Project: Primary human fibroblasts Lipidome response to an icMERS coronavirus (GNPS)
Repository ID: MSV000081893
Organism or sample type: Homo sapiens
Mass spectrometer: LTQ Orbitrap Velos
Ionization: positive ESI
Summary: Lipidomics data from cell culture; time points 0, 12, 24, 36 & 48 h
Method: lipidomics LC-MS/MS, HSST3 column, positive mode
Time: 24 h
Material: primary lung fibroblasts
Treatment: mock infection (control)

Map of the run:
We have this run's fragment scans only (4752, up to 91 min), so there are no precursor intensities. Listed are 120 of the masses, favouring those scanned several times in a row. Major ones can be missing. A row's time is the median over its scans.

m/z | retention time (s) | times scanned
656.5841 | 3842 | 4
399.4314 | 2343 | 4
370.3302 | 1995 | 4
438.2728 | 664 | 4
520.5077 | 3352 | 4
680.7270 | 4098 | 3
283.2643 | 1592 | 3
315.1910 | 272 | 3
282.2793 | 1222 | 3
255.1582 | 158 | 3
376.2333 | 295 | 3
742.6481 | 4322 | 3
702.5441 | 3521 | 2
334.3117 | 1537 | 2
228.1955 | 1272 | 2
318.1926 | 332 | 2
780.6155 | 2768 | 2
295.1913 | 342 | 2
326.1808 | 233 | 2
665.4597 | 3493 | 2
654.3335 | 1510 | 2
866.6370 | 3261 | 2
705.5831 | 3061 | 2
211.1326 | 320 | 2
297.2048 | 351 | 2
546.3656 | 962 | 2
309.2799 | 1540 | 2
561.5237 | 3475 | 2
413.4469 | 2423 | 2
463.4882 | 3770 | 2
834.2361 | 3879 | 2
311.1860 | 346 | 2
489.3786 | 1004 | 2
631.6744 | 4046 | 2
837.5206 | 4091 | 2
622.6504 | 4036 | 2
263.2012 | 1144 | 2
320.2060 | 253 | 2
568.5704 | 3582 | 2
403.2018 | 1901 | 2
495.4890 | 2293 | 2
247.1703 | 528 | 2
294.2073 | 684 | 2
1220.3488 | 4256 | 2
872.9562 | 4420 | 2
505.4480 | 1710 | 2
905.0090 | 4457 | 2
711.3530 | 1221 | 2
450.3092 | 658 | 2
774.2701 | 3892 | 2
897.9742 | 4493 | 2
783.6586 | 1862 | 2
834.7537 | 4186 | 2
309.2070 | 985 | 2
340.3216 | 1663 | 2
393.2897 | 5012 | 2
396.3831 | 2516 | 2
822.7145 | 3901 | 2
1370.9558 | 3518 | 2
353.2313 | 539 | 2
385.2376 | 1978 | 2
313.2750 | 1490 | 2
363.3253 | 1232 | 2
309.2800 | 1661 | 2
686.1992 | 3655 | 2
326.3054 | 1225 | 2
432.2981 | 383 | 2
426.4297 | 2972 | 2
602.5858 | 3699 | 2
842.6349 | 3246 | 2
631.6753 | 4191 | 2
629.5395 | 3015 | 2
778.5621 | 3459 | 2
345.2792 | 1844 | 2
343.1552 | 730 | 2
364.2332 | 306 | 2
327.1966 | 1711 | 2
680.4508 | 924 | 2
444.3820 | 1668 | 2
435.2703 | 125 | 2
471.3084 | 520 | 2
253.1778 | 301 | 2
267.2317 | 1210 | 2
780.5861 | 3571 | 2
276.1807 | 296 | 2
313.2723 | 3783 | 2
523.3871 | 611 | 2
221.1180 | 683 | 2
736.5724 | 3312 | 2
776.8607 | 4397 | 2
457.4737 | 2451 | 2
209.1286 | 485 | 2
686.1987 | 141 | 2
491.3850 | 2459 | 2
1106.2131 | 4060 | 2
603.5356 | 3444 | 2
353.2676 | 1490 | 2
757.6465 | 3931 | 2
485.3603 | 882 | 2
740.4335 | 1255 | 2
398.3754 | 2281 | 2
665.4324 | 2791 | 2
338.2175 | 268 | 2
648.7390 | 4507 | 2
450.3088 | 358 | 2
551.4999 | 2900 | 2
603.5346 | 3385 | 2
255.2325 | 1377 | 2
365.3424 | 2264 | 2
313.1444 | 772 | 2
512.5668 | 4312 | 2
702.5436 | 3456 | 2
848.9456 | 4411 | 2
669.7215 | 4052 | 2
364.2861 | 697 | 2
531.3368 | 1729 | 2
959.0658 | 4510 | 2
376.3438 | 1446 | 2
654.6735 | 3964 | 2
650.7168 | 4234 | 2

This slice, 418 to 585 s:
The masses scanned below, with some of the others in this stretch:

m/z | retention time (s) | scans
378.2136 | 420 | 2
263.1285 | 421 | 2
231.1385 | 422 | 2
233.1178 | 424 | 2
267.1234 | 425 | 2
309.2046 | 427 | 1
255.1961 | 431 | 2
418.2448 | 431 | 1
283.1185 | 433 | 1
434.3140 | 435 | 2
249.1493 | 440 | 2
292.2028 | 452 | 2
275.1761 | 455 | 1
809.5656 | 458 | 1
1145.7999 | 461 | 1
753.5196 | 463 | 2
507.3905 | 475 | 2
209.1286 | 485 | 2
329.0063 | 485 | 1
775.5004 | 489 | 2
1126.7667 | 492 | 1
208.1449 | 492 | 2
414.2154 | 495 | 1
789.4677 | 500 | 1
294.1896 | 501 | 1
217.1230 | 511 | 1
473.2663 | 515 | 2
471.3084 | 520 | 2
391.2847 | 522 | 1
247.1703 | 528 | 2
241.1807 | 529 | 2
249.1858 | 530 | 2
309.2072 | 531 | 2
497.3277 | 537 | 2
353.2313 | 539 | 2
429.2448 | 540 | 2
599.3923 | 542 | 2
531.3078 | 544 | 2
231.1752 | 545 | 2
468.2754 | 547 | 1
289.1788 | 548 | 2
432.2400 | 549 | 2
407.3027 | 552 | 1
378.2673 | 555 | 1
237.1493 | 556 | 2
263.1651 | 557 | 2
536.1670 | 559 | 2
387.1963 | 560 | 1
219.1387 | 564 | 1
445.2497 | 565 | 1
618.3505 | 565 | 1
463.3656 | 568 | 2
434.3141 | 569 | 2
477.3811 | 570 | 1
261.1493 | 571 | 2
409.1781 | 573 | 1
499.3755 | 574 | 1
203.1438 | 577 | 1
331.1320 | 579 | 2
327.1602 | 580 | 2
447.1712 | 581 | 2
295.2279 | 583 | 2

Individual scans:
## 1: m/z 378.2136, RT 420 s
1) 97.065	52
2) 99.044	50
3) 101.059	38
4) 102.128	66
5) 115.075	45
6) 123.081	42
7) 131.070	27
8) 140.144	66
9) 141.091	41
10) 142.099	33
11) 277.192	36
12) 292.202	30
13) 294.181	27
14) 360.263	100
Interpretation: Tentative composition C17H32NO8+. This spectrum alone may not be enough to confirm it. Confidence 0.64.
Annotated peaks:
- 97.065 C6H9O+
- 99.044 C5H7O2+
- 101.059 C5H9O2+
- 115.075 C6H11O2+
- 123.081 C8H11O+
- 131.070 C6H11O3+
- 141.091 C8H13O2+

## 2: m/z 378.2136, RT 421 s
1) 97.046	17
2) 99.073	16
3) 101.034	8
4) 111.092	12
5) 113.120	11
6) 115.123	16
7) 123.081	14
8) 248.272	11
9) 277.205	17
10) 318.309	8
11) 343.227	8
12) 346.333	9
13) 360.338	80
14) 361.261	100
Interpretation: Fragments with one fitting formula: 115.123 C6H15N2+, 111.092 C6H11N2+, 101.034 C3H5N2O2+.

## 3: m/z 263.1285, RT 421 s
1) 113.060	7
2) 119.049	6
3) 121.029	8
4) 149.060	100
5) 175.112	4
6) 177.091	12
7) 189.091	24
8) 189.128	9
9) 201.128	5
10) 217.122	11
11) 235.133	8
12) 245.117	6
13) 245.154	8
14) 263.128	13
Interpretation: The ion is C15H19O4+. Confidence 1.00.
Annotated peaks:
- 113.060 C6H9O2+
- 119.049 C8H7O+
- 121.029 C7H5O2+
- 149.060 C9H9O2+
- 175.112 C12H15O+
- 177.091 C11H13O2+
- 189.091 C12H13O2+
- 189.128 C13H17O+
- 201.128 C14H17O+
- 217.122 C14H17O2+
- 235.133 C14H19O3+
- 245.117 C15H17O3+
- 263.128 C15H19O4+ (precursor)

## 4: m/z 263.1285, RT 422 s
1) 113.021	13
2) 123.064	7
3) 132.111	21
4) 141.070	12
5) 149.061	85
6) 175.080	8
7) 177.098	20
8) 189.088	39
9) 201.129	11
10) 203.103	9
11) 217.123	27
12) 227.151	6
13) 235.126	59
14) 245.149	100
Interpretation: Tentative composition C15H19O4+. Much of the strong signal is not assigned to this ion.

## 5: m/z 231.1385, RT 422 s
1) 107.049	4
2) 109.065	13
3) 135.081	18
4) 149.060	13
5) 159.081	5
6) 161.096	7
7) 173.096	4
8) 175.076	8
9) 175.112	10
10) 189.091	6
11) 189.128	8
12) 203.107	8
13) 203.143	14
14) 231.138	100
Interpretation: Likely formula C15H18O2 ([M+H]+, ion C15H19O2+). Confidence 0.74.
Annotated peaks:
- 107.049 C7H7O+
- 109.065 C7H9O+
- 135.081 C9H11O+
- 149.060 C9H9O2+
- 159.081 C11H11O+
- 161.096 C11H13O+
- 173.096 C12H13O+
- 175.076 C11H11O2+
- 175.112 C12H15O+
- 189.091 C12H13O2+
- 189.128 C13H17O+
- 203.107 C13H15O2+
- 203.143 C14H19O+
- 231.138 C15H19O2+ (precursor)

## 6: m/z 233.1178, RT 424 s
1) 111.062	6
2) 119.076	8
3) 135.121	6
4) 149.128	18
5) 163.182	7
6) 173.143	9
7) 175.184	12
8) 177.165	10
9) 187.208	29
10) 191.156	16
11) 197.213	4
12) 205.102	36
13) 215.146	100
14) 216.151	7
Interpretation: The ion is C14H17O3+. A better scan would help confirm this. Much of the strong signal is not assigned to this ion.

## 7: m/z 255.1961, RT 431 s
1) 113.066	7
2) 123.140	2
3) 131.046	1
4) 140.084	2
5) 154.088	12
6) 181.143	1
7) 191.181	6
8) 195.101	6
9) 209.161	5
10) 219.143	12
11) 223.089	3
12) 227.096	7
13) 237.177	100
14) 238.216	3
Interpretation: The ion is C15H27O3+. A better scan would help confirm this. Much of the strong signal is not assigned to this ion.

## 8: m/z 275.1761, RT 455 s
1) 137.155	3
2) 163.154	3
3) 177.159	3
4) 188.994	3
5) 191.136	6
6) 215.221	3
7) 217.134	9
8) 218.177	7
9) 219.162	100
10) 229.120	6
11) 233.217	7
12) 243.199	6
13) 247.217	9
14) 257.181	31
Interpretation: The ion is C16H23N2O2+. This ion alone may not settle the call. Confidence 0.94.
Annotated peaks:
- 217.134 C13H17N2O+

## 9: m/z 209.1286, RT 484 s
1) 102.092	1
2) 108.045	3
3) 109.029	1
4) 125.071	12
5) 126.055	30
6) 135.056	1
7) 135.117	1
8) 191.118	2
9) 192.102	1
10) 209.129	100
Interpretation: The ion is C11H17N2O2+. Confidence 0.99.
Annotated peaks:
- 108.045 C6H6NO+
- 125.071 C6H9N2O+
- 126.055 C6H8NO2+
- 135.056 C7H7N2O+
- 191.118 C11H15N2O+
- 209.129 C11H17N2O2+ (precursor)

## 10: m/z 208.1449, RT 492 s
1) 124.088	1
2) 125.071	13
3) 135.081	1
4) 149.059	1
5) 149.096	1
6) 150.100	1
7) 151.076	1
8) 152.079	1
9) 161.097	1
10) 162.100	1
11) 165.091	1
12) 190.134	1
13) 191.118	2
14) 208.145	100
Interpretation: Likely formula C11H17N3O ([M+H]+, ion C11H18N3O+). Confidence 0.90.
Annotated peaks:
- 124.088 C6H10N3+
- 125.071 C6H9N2O+
- 135.081 C9H11O+
- 149.096 C10H13O+
- 190.134 C11H16N3+
- 191.118 C11H15N2O+
- 208.145 C11H18N3O+ (precursor)

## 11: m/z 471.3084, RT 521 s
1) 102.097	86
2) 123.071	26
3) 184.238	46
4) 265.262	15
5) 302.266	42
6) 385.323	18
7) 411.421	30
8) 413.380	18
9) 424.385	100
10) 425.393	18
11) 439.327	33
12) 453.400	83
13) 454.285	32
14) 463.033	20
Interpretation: Tentative composition C24H43N2O7+. A better scan would help confirm this. Much of the strong signal is not assigned to this ion.

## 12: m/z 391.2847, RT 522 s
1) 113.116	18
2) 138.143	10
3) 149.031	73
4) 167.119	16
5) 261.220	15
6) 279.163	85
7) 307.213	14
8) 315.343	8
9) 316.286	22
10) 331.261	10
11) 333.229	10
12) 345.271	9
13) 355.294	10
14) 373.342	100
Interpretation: Tentative composition C24H39O4+.

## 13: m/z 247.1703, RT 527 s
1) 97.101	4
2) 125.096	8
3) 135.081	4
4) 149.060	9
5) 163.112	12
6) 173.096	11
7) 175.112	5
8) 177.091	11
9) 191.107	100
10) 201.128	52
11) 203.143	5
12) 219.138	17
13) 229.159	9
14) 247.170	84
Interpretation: Likely formula C16H22O2 ([M+H]+, ion C16H23O2+). Confidence 0.77.
Annotated peaks:
- 97.101 C7H13+
- 125.096 C8H13O+
- 135.081 C9H11O+
- 149.060 C9H9O2+
- 163.112 C11H15O+
- 173.096 C12H13O+
- 175.112 C12H15O+
- 177.091 C11H13O2+
- 191.107 C12H15O2+
- 201.128 C14H17O+
- 203.143 C14H19O+
- 219.138 C14H19O2+
- 229.159 C16H21O+
- 247.170 C16H23O2+ (precursor)

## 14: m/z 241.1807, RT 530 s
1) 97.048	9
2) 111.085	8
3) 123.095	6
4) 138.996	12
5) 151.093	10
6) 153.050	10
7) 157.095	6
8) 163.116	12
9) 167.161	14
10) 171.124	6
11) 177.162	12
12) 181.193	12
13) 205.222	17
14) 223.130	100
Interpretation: The ion is C14H25O3+. A better scan would help confirm this. Much of the strong signal is not assigned to this ion.

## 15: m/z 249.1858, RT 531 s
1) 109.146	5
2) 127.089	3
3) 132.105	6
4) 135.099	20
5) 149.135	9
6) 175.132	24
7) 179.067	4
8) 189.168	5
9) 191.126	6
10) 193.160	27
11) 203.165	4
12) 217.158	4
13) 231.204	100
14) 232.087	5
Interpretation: The ion is C16H25O2+. A better scan would help confirm this. Much of the strong signal is not assigned to this ion.

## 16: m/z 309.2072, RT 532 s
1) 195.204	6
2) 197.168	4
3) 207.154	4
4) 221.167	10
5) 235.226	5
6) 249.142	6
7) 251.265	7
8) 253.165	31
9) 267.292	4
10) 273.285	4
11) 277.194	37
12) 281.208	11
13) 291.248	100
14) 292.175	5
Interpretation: Tentative composition C18H29O4+. A better scan would help confirm this. Much of the strong signal is not assigned to this ion.

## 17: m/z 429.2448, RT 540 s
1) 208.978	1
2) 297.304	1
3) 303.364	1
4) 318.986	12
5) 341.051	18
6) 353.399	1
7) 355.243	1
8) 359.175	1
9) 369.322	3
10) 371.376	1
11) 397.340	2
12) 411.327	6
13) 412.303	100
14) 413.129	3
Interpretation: Likely siloxane background ion. A better scan would help confirm this. Confidence 0.93.

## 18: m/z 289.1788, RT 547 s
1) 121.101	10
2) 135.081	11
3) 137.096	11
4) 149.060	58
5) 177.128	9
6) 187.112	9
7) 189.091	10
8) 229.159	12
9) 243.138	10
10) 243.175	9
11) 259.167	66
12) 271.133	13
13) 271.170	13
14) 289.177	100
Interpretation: Mass differences fit H2O to 271.170, CH2O to 259.167, C2H6O to 243.138, C2H4O2 to 229.159. Fragments with one fitting formula: 121.101 C9H13+.

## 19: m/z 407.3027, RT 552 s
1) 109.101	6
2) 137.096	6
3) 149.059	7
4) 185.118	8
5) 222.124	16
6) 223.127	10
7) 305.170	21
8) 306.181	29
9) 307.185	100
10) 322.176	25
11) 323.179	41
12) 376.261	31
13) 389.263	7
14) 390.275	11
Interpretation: Mass differences fit NH3 to 390.275, CH5N to 376.261. Fragments with one fitting formula: 109.101 C8H13+.

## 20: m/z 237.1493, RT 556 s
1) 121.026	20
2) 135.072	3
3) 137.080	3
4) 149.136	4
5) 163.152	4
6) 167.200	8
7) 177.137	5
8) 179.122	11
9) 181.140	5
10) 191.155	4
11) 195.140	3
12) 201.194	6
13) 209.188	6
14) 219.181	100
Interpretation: The ion is C14H21O3+. A better scan would help confirm this. Much of the strong signal is not assigned to this ion.

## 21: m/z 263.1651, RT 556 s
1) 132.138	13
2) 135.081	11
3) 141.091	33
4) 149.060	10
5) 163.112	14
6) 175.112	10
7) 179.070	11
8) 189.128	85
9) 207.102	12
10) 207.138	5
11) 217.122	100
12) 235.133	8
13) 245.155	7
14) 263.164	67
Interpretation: Likely formula C16H22O3 ([M+H]+, ion C16H23O3+). Confidence 0.89.
Annotated peaks:
- 135.081 C9H11O+
- 141.091 C8H13O2+
- 149.060 C9H9O2+
- 163.112 C11H15O+
- 175.112 C12H15O+
- 179.070 C10H11O3+
- 189.128 C13H17O+
- 207.102 C12H15O3+
- 207.138 C13H19O2+
- 217.122 C14H17O2+
- 235.133 C14H19O3+
- 245.155 C16H21O2+
- 263.164 C16H23O3+ (precursor)

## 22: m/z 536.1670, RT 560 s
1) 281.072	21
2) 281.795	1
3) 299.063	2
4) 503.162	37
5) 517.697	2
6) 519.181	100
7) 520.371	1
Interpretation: Likely siloxane background ion. A better scan would help confirm this. Confidence 0.93.

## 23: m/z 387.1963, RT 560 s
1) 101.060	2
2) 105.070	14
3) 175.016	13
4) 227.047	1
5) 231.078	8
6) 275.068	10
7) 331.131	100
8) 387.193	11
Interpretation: Fragments with one fitting formula: 105.070 C8H9+. Tentative formulas, best first: C18H31N2O5S+, score 0.13.

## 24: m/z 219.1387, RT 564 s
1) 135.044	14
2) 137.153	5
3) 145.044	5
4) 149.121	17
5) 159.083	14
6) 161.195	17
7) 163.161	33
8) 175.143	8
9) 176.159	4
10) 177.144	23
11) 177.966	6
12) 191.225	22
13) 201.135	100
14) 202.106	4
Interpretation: Tentative composition C14H19O2+. A better scan would help confirm this. Much of the strong signal is not assigned to this ion.

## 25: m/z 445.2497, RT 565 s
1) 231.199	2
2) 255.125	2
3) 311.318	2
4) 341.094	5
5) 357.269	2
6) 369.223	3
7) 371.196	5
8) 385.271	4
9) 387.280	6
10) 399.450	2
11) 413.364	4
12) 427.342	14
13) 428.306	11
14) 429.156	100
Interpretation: Likely siloxane background ion. A better scan would help confirm this. Confidence 0.89.

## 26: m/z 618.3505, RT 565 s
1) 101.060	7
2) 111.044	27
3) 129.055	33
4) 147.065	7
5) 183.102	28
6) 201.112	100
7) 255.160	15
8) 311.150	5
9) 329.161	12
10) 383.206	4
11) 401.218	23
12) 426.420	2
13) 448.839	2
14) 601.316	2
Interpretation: [M+NH4]+ of C30H48O12, probably (AA-BD)3 cyclic, O=C1CCCCC(=O)OCCCCOC(=O)CCCCC(=O)OCCCCOC(=O)CCCCC(=O)OCCCCO1. Confidence 0.82. Likely class: Carboxylic acids and derivatives.
Chance of each structure for C30H48O12 [M+NH4]+:
- (AA-BD)3 cyclic, O=C1CCCCC(=O)OCCCCOC(=O)CCCCC(=O)OCCCCOC(=O)CCCCC(=O)OCCCCO1 (0.82)
- not listed (0.18)
Annotated peaks:
- 101.060 C5H9O2+
- 111.044 C6H7O2+
- 129.055 C6H9O3+
- 147.065 C6H11O4+
- 183.102 C10H15O3+
- 201.112 C10H17O4+
- 255.160 C14H23O4+
- 311.150 C16H23O6+
- 329.161 C16H25O7+
- 383.206 C20H31O7+
- 401.218 C20H33O8+

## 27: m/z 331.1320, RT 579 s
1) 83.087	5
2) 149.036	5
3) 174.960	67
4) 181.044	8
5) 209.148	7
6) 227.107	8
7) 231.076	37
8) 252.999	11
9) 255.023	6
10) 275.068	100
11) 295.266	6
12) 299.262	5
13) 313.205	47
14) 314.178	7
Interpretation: Mass differences fit C4H8 to 275.068. Fragments with one fitting formula: 83.087 C6H11+.

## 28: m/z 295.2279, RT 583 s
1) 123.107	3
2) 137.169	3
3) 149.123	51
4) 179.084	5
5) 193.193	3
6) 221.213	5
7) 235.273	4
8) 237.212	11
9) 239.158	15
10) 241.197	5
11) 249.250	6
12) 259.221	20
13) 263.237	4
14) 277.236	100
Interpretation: The ion is C18H31O3+. A better scan would help confirm this. Much of the strong signal is not assigned to this ion.

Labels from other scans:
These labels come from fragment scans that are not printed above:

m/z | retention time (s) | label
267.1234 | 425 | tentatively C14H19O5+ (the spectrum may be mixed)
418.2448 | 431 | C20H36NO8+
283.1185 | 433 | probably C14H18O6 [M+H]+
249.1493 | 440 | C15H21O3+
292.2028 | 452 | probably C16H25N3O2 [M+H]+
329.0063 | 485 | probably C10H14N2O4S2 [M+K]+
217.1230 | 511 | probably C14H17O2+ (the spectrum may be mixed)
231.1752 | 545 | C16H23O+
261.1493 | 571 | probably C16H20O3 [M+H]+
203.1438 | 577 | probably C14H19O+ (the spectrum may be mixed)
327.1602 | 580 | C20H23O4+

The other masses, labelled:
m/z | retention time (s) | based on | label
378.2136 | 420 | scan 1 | tentatively C17H32NO8+
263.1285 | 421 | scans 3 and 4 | C15H19O4+
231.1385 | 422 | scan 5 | probably C15H18O2 [M+H]+
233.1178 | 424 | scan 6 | probably C14H17O3+ (the spectrum may be mixed)
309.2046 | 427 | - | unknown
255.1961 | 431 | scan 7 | probably C15H27O3+ (the spectrum may be mixed)
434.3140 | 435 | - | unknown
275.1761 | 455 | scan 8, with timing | probably [M+H-NH3]+ of the molecule that gives 292.2028 (C16H25N3O2)
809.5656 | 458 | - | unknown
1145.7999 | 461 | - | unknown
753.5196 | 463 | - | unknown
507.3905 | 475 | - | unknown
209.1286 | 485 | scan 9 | C11H17N2O2+
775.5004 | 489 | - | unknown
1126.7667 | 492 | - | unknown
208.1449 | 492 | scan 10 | probably C11H17N3O [M+H]+
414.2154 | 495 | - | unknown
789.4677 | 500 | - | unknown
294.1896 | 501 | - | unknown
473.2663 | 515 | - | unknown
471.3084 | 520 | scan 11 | tentatively C24H43N2O7+ (the spectrum may be mixed)
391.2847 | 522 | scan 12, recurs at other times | tentatively C24H39O4+ (perhaps background, or a peak's tail)
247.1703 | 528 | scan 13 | probably C16H22O2 [M+H]+
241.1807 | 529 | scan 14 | probably C14H25O3+ (the spectrum may be mixed)
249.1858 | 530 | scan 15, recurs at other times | probably C16H25O2+ (the spectrum may be mixed) (perhaps background, or a peak's tail)
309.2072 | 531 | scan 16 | tentatively C18H29O4+ (the spectrum may be mixed)
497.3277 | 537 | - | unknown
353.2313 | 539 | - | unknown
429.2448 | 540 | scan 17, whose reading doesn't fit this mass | unknown
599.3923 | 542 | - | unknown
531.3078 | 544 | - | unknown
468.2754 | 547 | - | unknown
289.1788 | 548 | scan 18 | unknown
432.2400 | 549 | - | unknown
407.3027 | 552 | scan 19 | unknown
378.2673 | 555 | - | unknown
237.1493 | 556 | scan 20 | probably C14H21O3+ (the spectrum may be mixed)
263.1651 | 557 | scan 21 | probably C16H22O3 [M+H]+
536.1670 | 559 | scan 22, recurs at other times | probably a siloxane background ion (perhaps background, or a peak's tail)
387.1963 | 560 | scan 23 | unknown
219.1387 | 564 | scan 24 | tentatively C14H19O2+ (the spectrum may be mixed)
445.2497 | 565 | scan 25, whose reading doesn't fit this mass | unknown
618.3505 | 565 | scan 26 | likely (AA-BD)3 cyclic, C30H48O12 [M+NH4]+, usually a lab contaminant
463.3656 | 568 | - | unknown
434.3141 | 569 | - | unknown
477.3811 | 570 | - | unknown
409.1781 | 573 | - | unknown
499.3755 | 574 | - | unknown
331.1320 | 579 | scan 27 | unknown
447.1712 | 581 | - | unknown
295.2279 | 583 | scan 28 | probably C18H31O3+ (the spectrum may be mixed)

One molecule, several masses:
- At 452 s, 2 masses probably come from one molecule, C16H25N3O2: 292.2028 [M+H]+ and 275.1761 [M+H-NH3]+.